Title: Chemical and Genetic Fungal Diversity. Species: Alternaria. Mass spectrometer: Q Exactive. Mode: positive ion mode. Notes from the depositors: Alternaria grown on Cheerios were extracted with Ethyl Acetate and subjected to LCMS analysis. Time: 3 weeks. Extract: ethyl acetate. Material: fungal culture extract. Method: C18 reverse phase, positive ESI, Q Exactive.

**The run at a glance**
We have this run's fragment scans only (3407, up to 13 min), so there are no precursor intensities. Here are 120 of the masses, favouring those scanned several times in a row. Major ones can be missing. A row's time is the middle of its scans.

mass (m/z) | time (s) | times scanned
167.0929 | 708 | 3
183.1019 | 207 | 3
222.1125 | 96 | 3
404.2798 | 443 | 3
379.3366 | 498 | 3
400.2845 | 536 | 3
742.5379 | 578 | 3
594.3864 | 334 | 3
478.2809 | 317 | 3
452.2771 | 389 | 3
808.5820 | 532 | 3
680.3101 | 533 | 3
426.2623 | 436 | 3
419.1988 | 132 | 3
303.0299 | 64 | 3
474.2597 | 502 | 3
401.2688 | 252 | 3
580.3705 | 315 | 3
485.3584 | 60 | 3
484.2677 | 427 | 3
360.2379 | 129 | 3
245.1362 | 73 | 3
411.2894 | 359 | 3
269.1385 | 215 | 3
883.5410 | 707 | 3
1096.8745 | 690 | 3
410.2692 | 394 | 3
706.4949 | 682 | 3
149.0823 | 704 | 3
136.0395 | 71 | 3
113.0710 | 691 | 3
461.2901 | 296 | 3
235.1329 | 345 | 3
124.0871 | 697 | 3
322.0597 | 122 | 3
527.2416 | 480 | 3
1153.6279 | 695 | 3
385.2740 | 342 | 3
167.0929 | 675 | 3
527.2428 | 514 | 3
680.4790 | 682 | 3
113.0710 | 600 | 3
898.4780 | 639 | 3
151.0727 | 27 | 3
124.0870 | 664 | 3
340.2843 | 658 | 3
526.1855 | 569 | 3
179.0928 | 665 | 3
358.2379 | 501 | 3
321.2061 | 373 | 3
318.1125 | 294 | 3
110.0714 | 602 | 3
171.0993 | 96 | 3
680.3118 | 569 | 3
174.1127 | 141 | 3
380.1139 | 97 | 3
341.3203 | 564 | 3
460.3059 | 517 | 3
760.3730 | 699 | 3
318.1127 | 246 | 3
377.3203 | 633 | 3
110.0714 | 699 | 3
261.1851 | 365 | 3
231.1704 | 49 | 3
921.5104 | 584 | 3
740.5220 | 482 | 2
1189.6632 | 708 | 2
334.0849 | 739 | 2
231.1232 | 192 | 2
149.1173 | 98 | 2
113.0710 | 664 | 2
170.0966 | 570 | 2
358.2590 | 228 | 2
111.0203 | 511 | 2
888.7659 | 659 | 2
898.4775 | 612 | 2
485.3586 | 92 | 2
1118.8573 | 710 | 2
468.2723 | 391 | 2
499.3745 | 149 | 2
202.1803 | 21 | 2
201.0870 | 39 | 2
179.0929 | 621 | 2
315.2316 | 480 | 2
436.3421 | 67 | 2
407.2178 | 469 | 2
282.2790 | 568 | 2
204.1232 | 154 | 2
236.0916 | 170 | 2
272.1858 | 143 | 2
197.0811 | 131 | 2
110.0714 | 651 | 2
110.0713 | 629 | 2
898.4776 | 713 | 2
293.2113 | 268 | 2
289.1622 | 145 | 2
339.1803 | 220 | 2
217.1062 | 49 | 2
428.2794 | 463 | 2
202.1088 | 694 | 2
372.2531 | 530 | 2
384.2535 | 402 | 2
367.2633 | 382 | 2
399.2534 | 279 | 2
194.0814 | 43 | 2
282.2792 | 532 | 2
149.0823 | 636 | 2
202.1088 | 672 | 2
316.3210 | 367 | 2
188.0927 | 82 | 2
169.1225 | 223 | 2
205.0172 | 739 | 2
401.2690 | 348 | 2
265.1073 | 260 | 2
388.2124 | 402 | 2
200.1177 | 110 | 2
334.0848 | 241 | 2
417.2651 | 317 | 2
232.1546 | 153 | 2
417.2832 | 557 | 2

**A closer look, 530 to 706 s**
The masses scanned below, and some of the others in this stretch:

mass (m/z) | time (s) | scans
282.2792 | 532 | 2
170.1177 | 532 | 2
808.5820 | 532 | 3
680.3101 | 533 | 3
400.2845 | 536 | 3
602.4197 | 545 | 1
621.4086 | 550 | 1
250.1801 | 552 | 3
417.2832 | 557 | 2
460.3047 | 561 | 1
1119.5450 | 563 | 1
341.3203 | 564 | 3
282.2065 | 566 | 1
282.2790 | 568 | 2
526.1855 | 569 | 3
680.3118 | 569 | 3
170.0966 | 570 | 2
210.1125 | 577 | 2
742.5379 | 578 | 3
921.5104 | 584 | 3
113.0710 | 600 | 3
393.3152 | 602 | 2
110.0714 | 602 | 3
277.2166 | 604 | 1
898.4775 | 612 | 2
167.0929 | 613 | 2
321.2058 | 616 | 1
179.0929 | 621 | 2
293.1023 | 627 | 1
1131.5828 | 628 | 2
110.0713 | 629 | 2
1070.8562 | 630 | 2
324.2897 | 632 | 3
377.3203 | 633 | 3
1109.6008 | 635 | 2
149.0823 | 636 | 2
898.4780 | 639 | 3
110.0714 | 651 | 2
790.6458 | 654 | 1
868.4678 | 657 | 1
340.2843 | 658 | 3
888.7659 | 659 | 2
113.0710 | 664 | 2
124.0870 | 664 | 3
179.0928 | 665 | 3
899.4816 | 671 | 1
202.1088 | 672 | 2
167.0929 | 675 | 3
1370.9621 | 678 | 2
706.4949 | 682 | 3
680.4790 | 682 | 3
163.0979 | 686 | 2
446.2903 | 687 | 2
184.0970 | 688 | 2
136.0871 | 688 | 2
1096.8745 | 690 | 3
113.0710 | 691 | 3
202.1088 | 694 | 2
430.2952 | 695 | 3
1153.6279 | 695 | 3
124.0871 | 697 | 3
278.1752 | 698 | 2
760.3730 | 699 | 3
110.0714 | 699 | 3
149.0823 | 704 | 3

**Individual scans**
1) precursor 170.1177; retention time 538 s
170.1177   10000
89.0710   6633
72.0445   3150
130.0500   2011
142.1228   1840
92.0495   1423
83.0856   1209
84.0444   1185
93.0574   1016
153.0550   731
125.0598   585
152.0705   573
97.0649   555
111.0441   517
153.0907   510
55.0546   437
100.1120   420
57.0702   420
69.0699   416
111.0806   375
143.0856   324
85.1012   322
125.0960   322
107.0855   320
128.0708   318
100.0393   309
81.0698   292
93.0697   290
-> Likely formula C9H15NO2 ([M+H]+, ion C9H16NO2+).
Annotated peaks:
  170.1177 C9H16NO2+ (precursor)
  153.0907 C9H13O2+ (NH3 lost)
  142.1228 C8H16NO+ (CO lost)
  128.0708 C6H10NO2+ (C3H6 lost)
  125.0960 C8H13O+ (CH3NO lost)
  125.0598 C7H9O2+ (C2H7N lost)
  111.0806 C7H11O+ (C2H5NO lost)
  111.0441 C6H7O2+ (C3H9N lost)
  107.0855 C8H11+ (CH5NO2 lost)
  100.1120 C6H14N+ (C3H2O2 lost)
  100.0393 C4H6NO2+ (C5H10 lost)
  97.0649 C6H9O+ (C3H7NO lost)
  93.0697 C7H9+ (C2H7NO2 lost)
  93.0574 C6H7N+•
  92.0495 C6H6N+
  85.1012 C6H13+ (C3H3NO2 lost)
  84.0444 C4H6NO+ (C5H10O lost)
  83.0856 C6H11+ (C3H5NO2 lost)
  81.0698 C6H9+ (C3H7NO2 lost)
  72.0445 C3H6NO+ (C6H10O lost)
  69.0699 C5H9+ (C4H7NO2 lost)
  57.0702 C4H9+ (C5H7NO2 lost)
  55.0546 C4H7+ (C5H9NO2 lost)

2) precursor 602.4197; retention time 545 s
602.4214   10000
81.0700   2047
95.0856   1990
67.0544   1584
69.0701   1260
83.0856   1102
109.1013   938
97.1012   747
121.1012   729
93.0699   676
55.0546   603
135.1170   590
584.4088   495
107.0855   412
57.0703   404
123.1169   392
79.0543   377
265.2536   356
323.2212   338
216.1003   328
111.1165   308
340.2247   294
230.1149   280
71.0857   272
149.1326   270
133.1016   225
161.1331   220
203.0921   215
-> Best ion formula, uncertain: C37H57NNaO4+. Another ion of the same compound would help confirm this.
Annotated peaks:
  602.4214 C37H57NNaO4+ (precursor)
  584.4088 C37H55NNaO3+ (H2O lost)
  340.2247 C20H31NNaO2+
  323.2212 C19H31O4+
  265.2536 C18H33O+
  230.1149 C12H17NNaO2+
  216.1003 C11H15NNaO2+
  203.0921 C10H14NNaO2+•
  161.1331 C12H17+
  149.1326 C11H17+
  135.1170 C10H15+
  133.1016 C10H13+
  123.1169 C9H15+
  121.1012 C9H13+
  111.1165 C8H15+
  109.1013 C8H13+
  107.0855 C8H11+
  97.1012 C7H13+
  95.0856 C7H11+
  93.0699 C7H9+
  83.0856 C6H11+
  81.0700 C6H9+
  79.0543 C6H7+
  71.0857 C5H11+
  69.0701 C5H9+
  67.0544 C5H7+
  57.0703 C4H9+
  55.0546 C4H7+

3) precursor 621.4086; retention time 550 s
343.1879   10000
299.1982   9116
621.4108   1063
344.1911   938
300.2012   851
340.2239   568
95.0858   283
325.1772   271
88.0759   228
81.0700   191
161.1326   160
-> Formula candidates: C32H58N2NaO8+ 0.49.

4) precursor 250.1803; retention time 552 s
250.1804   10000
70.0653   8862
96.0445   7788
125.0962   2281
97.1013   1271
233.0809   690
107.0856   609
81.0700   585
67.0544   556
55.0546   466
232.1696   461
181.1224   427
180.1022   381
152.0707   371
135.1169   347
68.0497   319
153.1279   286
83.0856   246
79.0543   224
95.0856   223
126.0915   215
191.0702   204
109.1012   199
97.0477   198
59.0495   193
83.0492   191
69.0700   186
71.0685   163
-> Tentatively 1-(2,3-dihydro-1H-pyrrol-1-yl)-2-methyldec-8-ene-1,3-dione, CC=CCCCCC(=O)C(C)C(=O)N1C=CCC1 (C15H23NO2, [M+H]+). Likely class: Organooxygen compounds.
Annotated peaks:
  250.1804 C15H24NO2+ (precursor)
  232.1696 C15H22NO+ (H2O lost)
  181.1224 C11H17O2+ (C4H7N lost)
  180.1022 C10H14NO2+ (C5H10 lost)
  152.0707 C8H10NO2+ (C7H14 lost)
  125.0962 C8H13O+ (C7H11NO lost)
  107.0856 C8H11+ (C7H13NO2 lost)
  97.1013 C7H13+ (C8H11NO2 lost)
  96.0445 C5H6NO+ (C10H18O lost)
  81.0700 C6H9+ (C9H15NO2 lost)
  70.0653 C4H8N+ (C11H16O2 lost)
  67.0544 C5H7+ (C10H17NO2 lost)
  55.0546 C4H7+ (C11H17NO2 lost)
Ranked candidates for C15H23NO2 [M+H]+:
  1-(2,3-dihydro-1H-pyrrol-1-yl)-2-methyldec-8-ene-1,3-dione, CC=CCCCCC(=O)C(C)C(=O)N1C=CCC1: 0.51
  something else: 0.49

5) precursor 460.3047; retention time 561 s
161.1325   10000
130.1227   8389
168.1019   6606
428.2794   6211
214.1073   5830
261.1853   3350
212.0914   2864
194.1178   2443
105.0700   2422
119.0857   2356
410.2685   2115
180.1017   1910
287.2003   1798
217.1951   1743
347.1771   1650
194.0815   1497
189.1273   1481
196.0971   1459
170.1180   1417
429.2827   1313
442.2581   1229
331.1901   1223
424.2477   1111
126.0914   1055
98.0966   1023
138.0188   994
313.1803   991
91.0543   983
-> Likely formula C27H41NO5 ([M+H]+, ion C27H42NO5+).
Annotated peaks:
  428.2794 C26H38NO4+ (CH4O lost)
  410.2685 C26H36NO3+
  331.1901 C20H27O4+ (C7H15NO lost)
  313.1803 C20H25O3+ (C7H17NO2 lost)
  287.2003 C19H27O2+ (C8H15NO3 lost)
  261.1853 C17H25O2+ (C10H17NO3 lost)
  217.1951 C16H25+
  214.1073 C10H16NO4+
  212.0914 C10H14NO4+
  196.0971 C10H14NO3+
  194.1178 C11H16NO2+
  194.0815 C10H12NO3+
  189.1273 C13H17O+
  180.1017 C10H14NO2+
  170.1180 C9H16NO2+
  168.1019 C9H14NO2+
  161.1325 C12H17+
  138.0188 C6H4NO3+
  130.1227 C7H16NO+
  126.0914 C7H12NO+
  119.0857 C9H11+
  105.0700 C8H9+
  98.0966 C6H12N+
  91.0543 C7H7+

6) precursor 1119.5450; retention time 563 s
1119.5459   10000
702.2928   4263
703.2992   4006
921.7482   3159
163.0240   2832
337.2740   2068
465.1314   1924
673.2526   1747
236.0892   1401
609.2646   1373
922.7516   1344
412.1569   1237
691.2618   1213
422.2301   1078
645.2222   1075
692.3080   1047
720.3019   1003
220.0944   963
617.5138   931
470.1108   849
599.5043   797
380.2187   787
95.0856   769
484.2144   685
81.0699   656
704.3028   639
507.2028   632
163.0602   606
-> Low-mass fragments fit 163.0602 C6H11O5+, 95.0856 C7H11+, 81.0699 C6H9+.

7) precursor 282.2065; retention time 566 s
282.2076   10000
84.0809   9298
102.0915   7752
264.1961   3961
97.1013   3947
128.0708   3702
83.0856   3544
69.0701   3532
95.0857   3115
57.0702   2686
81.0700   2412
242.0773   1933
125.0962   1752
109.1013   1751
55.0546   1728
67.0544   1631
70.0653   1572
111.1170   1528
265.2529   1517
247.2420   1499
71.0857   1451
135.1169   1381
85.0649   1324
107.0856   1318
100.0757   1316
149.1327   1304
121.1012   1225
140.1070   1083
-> [M+H]+ of C16H27NO3; a weak lead is CC=CCCCCC(=O)C(C)C(=O)N1CCCC1CO or something close to it. Likely class: Pyrrolidines.
Annotated peaks:
  282.2076 C16H28NO3+ (precursor)
  264.1961 C16H26NO2+ (H2O lost)
  149.1327 C11H17+ (C5H11NO3 lost)
  140.1070 C8H14NO+ (C8H14O2 lost)
  135.1169 C10H15+ (C6H13NO3 lost)
  128.0708 C6H10NO2+ (C10H18O lost)
  125.0962 C8H13O+ (C8H15NO2 lost)
  121.1012 C9H13+ (C7H15NO3 lost)
  111.1170 C8H15+ (C8H13NO3 lost)
  109.1013 C8H13+ (C8H15NO3 lost)
  107.0856 C8H11+ (C8H17NO3 lost)
  102.0915 C5H12NO+ (C11H16O2 lost)
  100.0757 C5H10NO+ (C11H18O2 lost)
  97.1013 C7H13+ (C9H15NO3 lost)
  95.0857 C7H11+ (C9H17NO3 lost)
  85.0649 C5H9O+ (C11H19NO2 lost)
  84.0809 C5H10N+ (C11H18O3 lost)
  83.0856 C6H11+ (C10H17NO3 lost)
  81.0700 C6H9+
  71.0857 C5H11+
  70.0653 C4H8N+
  69.0701 C5H9+
  67.0544 C5H7+
  57.0702 C4H9+
  55.0546 C4H7+
Ranked candidates for C16H27NO3 [M+H]+:
  CC=CCCCCC(=O)C(C)C(=O)N1CCCC1CO: 0.25
  something else: 0.75

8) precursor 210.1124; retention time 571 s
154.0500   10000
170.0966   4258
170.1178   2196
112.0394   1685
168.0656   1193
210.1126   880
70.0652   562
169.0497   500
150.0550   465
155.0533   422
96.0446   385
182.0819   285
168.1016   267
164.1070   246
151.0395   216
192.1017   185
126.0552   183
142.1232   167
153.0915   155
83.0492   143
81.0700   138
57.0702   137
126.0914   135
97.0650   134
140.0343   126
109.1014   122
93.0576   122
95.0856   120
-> Likely formula C11H15NO3 ([M+H]+, ion C11H16NO3+).
Annotated peaks:
  210.1126 C11H16NO3+ (precursor)
  168.0656 C8H10NO3+ (C3H6 lost)
  154.0500 C7H8NO3+ (C4H8 lost)
  150.0550 C8H8NO2+ (C3H8O lost)
  112.0394 C5H6NO2+ (C6H10O lost)
  70.0652 C4H8N+ (C7H8O3 lost)

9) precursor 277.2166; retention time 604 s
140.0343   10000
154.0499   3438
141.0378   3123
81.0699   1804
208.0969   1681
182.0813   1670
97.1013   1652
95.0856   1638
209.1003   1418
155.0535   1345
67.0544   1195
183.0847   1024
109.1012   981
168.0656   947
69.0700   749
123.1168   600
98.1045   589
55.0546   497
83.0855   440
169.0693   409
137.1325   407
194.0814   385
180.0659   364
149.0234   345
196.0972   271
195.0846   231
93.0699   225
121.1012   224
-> Ion formula C18H29O2+; adduct and structure open. A better scan would help confirm this. Much of the strong signal is not assigned to this ion.

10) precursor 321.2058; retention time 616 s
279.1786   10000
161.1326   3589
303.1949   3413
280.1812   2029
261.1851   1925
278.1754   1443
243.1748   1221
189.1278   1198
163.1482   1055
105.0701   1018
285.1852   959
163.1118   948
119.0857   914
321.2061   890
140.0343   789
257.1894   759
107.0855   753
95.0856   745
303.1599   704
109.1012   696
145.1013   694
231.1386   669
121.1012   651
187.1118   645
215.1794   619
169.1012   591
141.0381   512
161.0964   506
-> Likely formula C19H28O4 ([M+H]+, ion C19H29O4+). Much of the strong signal is not assigned to this ion.

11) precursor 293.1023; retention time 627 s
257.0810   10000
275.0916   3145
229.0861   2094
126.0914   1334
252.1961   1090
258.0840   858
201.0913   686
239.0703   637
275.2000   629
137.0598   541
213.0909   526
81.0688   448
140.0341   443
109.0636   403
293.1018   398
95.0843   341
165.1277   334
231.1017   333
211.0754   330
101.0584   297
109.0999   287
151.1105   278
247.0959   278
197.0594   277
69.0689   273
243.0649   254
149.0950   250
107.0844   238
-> [M+H]+ of C15H16O6, probably Altenuene, COc1cc(O)c2c(c1)C1=CC(O)C(O)CC1(C)OC2=O.
Annotated peaks:
  293.1018 C15H17O6+ (precursor)
  275.0916 C15H15O5+ (H2O lost)
  257.0810 C15H13O4+ (2 H2O lost)
  239.0703 C15H11O3+ (3 H2O lost)
  229.0861 C14H13O3+ (CH2O2 + H2O lost)
  213.0909 C14H13O2+ (CH4O4 lost)
  201.0913 C13H13O2+ (C2H4O4 lost)
  137.0598 C8H9O2+ (C7H8O4 lost)
Ranked candidates for C15H16O6 [M+H]+:
  Altenuene, COc1cc(O)c2c(c1)C1=CC(O)C(O)CC1(C)OC2=O: 0.89
  something else: 0.11

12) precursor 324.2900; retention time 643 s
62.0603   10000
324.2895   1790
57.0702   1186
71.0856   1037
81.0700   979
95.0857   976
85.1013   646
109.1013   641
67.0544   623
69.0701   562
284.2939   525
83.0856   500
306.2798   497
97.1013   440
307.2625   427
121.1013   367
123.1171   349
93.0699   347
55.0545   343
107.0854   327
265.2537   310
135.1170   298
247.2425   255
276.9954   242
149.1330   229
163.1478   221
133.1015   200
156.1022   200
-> Tentatively the lipid NAE 18:2 (C20H37NO2, [M+H]+).
Annotated peaks:
  324.2895 C20H38NO2+ (precursor)
  307.2625 C20H35O2+ (NH3 lost)
  306.2798 C20H36NO+ (H2O lost)
  109.1013 C8H13+
  97.1013 C7H13+
  95.0857 C7H11+
  85.1013 C6H13+
  83.0856 C6H11+
  81.0700 C6H9+
  71.0856 C5H11+
  69.0701 C5H9+
  67.0544 C5H7+
  62.0603 C2H8NO+
  57.0702 C4H9+

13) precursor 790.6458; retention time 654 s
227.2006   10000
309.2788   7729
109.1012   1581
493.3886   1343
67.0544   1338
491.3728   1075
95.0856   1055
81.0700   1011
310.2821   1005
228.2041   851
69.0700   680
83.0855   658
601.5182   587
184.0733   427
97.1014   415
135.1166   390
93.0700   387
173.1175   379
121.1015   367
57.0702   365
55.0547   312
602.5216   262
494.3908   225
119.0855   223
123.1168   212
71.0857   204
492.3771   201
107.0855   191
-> Low-mass fragments fit 109.1012 C8H13+, 95.0856 C7H11+, 83.0855 C6H11+, 81.0700 C6H9+, 69.0700 C5H9+, 67.0544 C5H7+.

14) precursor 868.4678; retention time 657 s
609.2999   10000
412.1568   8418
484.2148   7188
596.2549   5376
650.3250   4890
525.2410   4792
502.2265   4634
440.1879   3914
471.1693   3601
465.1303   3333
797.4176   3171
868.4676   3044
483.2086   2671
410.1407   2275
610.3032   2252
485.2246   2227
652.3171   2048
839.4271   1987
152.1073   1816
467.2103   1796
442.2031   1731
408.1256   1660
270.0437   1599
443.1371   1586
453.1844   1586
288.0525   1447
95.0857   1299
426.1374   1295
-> Low-mass fragments fit 152.1073 C9H14NO+, 95.0857 C7H11+.

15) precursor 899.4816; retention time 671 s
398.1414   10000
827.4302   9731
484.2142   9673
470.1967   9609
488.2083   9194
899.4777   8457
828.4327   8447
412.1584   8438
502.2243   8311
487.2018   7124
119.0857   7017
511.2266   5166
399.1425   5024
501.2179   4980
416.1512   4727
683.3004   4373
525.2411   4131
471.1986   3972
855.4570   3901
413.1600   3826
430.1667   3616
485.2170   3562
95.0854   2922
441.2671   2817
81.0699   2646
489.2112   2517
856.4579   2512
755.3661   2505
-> Low-mass fragments fit 119.0857 C9H11+, 95.0854 C7H11+, 81.0699 C6H9+.

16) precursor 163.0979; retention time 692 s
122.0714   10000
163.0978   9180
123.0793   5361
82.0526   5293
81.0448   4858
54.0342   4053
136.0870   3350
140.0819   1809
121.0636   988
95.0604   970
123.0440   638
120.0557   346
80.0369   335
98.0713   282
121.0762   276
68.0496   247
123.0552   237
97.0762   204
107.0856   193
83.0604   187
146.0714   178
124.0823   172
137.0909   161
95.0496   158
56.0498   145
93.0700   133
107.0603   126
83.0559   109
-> Ion formula C8H11N4+; adduct and structure open.
Annotated peaks:
  163.0978 C8H11N4+ (precursor)
  136.0870 C7H10N3+ (HCN lost)
  123.0793 C6H9N3+•
  122.0714 C6H8N3+ (C2H3N lost)
  95.0604 C5H7N2+ (C3H4N2 lost)
  81.0448 C4H5N2+ (C4H6N2 lost)
  54.0342 C3H4N+ (C5H7N3 lost)

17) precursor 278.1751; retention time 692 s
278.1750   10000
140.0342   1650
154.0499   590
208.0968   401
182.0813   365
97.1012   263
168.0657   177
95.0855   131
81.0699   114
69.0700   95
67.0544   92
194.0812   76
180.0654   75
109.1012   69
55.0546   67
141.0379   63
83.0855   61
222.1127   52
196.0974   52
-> Likely formula C16H23NO3 ([M+H]+, ion C16H24NO3+).
Annotated peaks:
  278.1750 C16H24NO3+ (precursor)
  208.0968 C11H14NO3+ (C5H10 lost)
  194.0812 C10H12NO3+ (C6H12 lost)
  182.0813 C9H12NO3+ (C7H12 lost)
  180.0654 C9H10NO3+ (C7H14 lost)
  168.0657 C8H10NO3+ (C8H14 lost)
  154.0499 C7H8NO3+ (C9H16 lost)
  140.0342 C6H6NO3+ (C10H18 lost)
  109.1012 C8H13+ (C8H11NO3 lost)
  97.1012 C7H13+ (C9H11NO3 lost)
  95.0855 C7H11+ (C9H13NO3 lost)
  81.0699 C6H9+ (C10H15NO3 lost)
  69.0700 C5H9+
  67.0544 C5H7+
  55.0546 C4H7+
Ranked candidates for C16H23NO3 [M+H]+:
  Cordypyridone B, C=CC1(C)CC(C)CC(C)C1c1c(O)ccn(O)c1=O: 0.33
  CC1CC(C)C2c3c(ccn(O)c3=O)OC(C)C2(C)C1: 0.16
  C=CCC1CC(C)CC(C)C1c1c(O)ccn(O)c1=O: 0.12
  Hypocrellutin A, CC1CC(C)C2c3c(ccn(O)c3=O)OC(C)(C1)C2C: 0.10
  something else: 0.29

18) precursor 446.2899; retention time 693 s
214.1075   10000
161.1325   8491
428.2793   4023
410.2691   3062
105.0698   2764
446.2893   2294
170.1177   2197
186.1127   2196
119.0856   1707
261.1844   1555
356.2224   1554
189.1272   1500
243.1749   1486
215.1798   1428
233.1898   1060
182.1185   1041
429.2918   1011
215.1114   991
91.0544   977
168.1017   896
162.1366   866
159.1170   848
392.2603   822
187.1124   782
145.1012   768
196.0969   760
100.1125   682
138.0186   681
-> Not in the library, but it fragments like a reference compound (CCC(C)c1c(O)c(C(=O)C2C3C(C)CC(C)CC3C=CC2C2(C)OC2C)c(O)n1C) offset by +15.9949 = +O. (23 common, 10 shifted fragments) That gives C26H39NO5 ([M+H]+). The scaffold is a hypothesis.
Annotated peaks:
  446.2893 C26H40NO5+ (precursor)
  428.2793 C26H38NO4+ (H2O lost)
  410.2691 C26H36NO3+ (2 H2O lost)
  356.2224 C22H30NO3+ (C4H10O2 lost)
  261.1844 C17H25O2+ (C9H15NO3 lost)
  243.1749 C17H23O+
  233.1898 C16H25O+
  215.1798 C16H23+
  214.1075 C10H16NO4+
  196.0969 C10H14NO3+
  189.1272 C13H17O+
  187.1124 C13H15O+
  186.1127 C9H16NO3+
  182.1185 C10H16NO2+
  170.1177 C9H16NO2+
  168.1017 C9H14NO2+
  161.1325 C12H17+
  159.1170 C12H15+
  145.1012 C11H13+
  119.0856 C9H11+
  105.0698 C8H9+
  100.1125 C6H14N+
  91.0544 C7H7+

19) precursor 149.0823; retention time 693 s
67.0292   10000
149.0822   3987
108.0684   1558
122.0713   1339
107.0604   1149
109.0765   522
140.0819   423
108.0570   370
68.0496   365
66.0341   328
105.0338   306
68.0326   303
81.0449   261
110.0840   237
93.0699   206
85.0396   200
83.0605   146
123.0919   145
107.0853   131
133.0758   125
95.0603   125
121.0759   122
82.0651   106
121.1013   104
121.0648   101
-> Ion formula C7H9N4+; adduct and structure open.
Annotated peaks:
  149.0822 C7H9N4+ (precursor)
  122.0713 C6H8N3+ (HCN lost)
  109.0765 C6H9N2+ (CN2 lost)
  108.0684 C6H8N2+•
  107.0604 C6H7N2+ (CH2N2 lost)
  67.0292 C3H3N2+ (C4H6N2 lost)

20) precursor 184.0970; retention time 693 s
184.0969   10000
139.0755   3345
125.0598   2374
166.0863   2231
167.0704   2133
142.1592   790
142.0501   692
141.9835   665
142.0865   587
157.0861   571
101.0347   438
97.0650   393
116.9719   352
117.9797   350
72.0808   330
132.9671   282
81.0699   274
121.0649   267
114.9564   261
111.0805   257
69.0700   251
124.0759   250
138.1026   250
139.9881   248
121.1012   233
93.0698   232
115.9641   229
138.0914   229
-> Ion formula C9H14NO3+; adduct and structure open.
Annotated peaks:
  184.0969 C9H14NO3+ (precursor)
  167.0704 C9H11O3+ (NH3 lost)
  166.0863 C9H12NO2+ (H2O lost)
  157.0861 C8H13O3+ (HCN lost)
  142.0865 C7H12NO2+ (C2H2O lost)
  142.0501 C6H8NO3+ (C3H6 lost)
  139.0755 C8H11O2+ (CH3NO lost)
  138.0914 C8H12NO+ (CH2O2 lost)
  125.0598 C7H9O2+ (C2H5NO lost)
  124.0759 C7H10NO+ (C2H4O2 lost)
  121.0649 C8H9O+ (CH5NO2 lost)
  111.0805 C7H11O+ (C2H3NO2 lost)
  97.0650 C6H9O+ (C3H5NO2 lost)
  93.0698 C7H9+ (C2H5NO3 lost)
  81.0699 C6H9+ (C3H5NO3 lost)
  72.0808 C4H10N+ (C5H4O3 lost)
  69.0700 C5H9+ (C4H5NO3 lost)
Ranked candidates for C9H13NO3 [M+H]+:
  3-Aipta, CC(=O)C1=C(O)C(C(C)C)NC1=O: 0.10
  something else: 0.90

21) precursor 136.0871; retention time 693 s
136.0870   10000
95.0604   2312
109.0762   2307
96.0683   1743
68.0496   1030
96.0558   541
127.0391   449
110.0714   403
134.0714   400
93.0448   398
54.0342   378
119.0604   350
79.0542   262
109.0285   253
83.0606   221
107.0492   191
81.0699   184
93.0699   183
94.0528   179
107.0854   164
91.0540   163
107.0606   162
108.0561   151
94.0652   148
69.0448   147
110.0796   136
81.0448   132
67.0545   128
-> Ion formula C7H10N3+; adduct and structure open.
Annotated peaks:
  136.0870 C7H10N3+ (precursor)
  119.0604 C7H7N2+ (NH3 lost)
  110.0714 C5H8N3+ (C2H2 lost)
  109.0762 C6H9N2+ (HCN lost)
  108.0561 C5H6N3+ (C2H4 lost)
  107.0606 C6H7N2+ (CH3N lost)
  96.0558 C4H6N3+ (C3H4 lost)
  95.0604 C5H7N2+ (C2H3N lost)
  94.0652 C6H8N+ (CH2N2 lost)
  93.0448 C5H5N2+ (C2H5N lost)
  83.0606 C4H7N2+ (C3H3N lost)
  81.0699 C6H9+ (CHN3 lost)
  81.0448 C4H5N2+ (C3H5N lost)
  79.0542 C6H7+ (CH3N3 lost)
  69.0448 C3H5N2+ (C4H5N lost)
  68.0496 C4H6N+ (C3H4N2 lost)
  67.0545 C5H7+ (C2H3N3 lost)
  54.0342 C3H4N+ (C4H6N2 lost)

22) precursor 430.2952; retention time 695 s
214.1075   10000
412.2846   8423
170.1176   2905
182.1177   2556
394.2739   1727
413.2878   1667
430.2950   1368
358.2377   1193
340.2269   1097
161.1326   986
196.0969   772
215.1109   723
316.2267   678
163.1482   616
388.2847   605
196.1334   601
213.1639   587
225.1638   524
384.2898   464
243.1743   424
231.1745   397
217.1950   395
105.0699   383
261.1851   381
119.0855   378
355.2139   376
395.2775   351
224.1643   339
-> C26H39NO4, [M+H]+, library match (level 2). SMILES C(C)(CC)c1c(O)c(C(=O)C2C3C(C)CC(C)CC3C=CC2C2(C)OC2C)c(O)n1C.
Annotated peaks:
  430.2950 C26H40NO4+ (precursor)
  412.2846 C26H38NO3+ (H2O lost)
  394.2739 C26H36NO2+ (2 H2O lost)
  388.2847 C24H38NO3+ (C2H2O lost)
  384.2898 C25H38NO2+ (CH2O2 lost)
  358.2377 C22H32NO3+ (C4H8O lost)
  340.2269 C22H30NO2+ (C4H10O2 lost)
  316.2267 C20H30NO2+ (C6H10O2 lost)
  261.1851 C17H25O2+ (C9H15NO2 lost)
  243.1743 C17H23O+ (C9H17NO3 lost)
  231.1745 C16H23O+ (C10H17NO3 lost)
  225.1638 C17H21+
  224.1643 C13H22NO2+
  217.1950 C16H25+
  214.1075 C10H16NO4+
  213.1639 C16H21+
  196.1334 C11H18NO2+
  196.0969 C10H14NO3+
  182.1177 C10H16NO2+
  170.1176 C9H16NO2+
  163.1482 C12H19+
  161.1326 C12H17+
  119.0855 C9H11+
  105.0699 C8H9+

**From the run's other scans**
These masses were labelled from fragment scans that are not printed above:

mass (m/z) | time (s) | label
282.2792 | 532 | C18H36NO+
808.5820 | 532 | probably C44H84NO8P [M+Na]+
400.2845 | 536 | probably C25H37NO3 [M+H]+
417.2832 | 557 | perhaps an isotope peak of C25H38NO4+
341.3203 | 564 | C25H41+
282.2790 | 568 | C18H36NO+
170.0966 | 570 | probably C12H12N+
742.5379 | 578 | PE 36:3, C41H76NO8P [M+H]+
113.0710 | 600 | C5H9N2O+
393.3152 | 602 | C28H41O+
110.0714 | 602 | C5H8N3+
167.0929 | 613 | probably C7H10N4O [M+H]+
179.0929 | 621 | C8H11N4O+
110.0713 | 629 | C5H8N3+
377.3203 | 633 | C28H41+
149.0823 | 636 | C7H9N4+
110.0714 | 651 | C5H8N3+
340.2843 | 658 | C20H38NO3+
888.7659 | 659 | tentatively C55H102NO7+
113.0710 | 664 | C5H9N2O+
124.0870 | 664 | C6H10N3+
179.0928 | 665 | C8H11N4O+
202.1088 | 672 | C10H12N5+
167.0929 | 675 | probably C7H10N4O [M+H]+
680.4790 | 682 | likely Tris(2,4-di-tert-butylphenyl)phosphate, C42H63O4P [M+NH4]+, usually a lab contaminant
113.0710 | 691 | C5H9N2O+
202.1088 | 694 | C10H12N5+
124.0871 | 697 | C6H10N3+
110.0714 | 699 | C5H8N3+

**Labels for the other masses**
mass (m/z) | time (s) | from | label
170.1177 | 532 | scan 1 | probably C9H15NO2 [M+H]+
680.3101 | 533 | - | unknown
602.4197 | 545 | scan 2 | tentatively C37H57NNaO4+
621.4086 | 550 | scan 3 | unknown
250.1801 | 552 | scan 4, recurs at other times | tentatively 1-(2,3-dihydro-1H-pyrrol-1-yl)-2-methyldec-8-ene-1,3-dione, C15H23NO2 [M+H]+ (perhaps background, or a peak's tail)
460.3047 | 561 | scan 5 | probably C27H41NO5 [M+H]+
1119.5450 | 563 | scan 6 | unknown
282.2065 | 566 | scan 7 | tentatively CC=CCCCCC(=O)C(C)C(=O)N1CCCC1CO or an isomer, C16H27NO3 [M+H]+
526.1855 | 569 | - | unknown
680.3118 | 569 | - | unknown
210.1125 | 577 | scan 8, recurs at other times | probably C11H15NO3 [M+H]+ (perhaps background, or a peak's tail)
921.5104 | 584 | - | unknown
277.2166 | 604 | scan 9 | probably C18H29O2+ (the spectrum may be mixed)
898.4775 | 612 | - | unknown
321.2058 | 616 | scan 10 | probably C19H28O4 [M+H]+ (the spectrum may be mixed)
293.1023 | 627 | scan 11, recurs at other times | likely Altenuene, C15H16O6 [M+H]+ (perhaps background, or a peak's tail)
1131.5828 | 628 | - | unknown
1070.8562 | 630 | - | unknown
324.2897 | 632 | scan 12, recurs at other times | tentatively NAE 18:2, C20H37NO2 [M+H]+ (perhaps background, or a peak's tail)
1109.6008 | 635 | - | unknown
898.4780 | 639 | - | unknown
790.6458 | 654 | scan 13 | unknown
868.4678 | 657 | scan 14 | unknown
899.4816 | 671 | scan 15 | unknown
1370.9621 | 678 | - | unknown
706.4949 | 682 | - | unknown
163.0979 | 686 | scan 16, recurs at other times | C8H11N4+ (perhaps background, or a peak's tail)
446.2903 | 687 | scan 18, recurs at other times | probably C26H39NO5 [M+H]+ (perhaps background, or a peak's tail)
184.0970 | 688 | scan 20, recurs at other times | C9H14NO3+ (perhaps background, or a peak's tail)
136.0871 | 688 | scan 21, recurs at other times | C7H10N3+ (perhaps background, or a peak's tail)
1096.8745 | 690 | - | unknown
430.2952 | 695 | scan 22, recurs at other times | putatively CCC(C)c1c(O)c(C(=O)C2C3C(C)CC(C)CC3C=CC2C2(C)OC2C)c(O)n1C, C26H39NO4 [M+H]+ (perhaps background, or a peak's tail)
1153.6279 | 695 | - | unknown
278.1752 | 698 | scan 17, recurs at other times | probably C16H23NO3 [M+H]+ (perhaps background, or a peak's tail)
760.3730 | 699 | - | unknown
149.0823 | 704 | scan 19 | C7H9N4+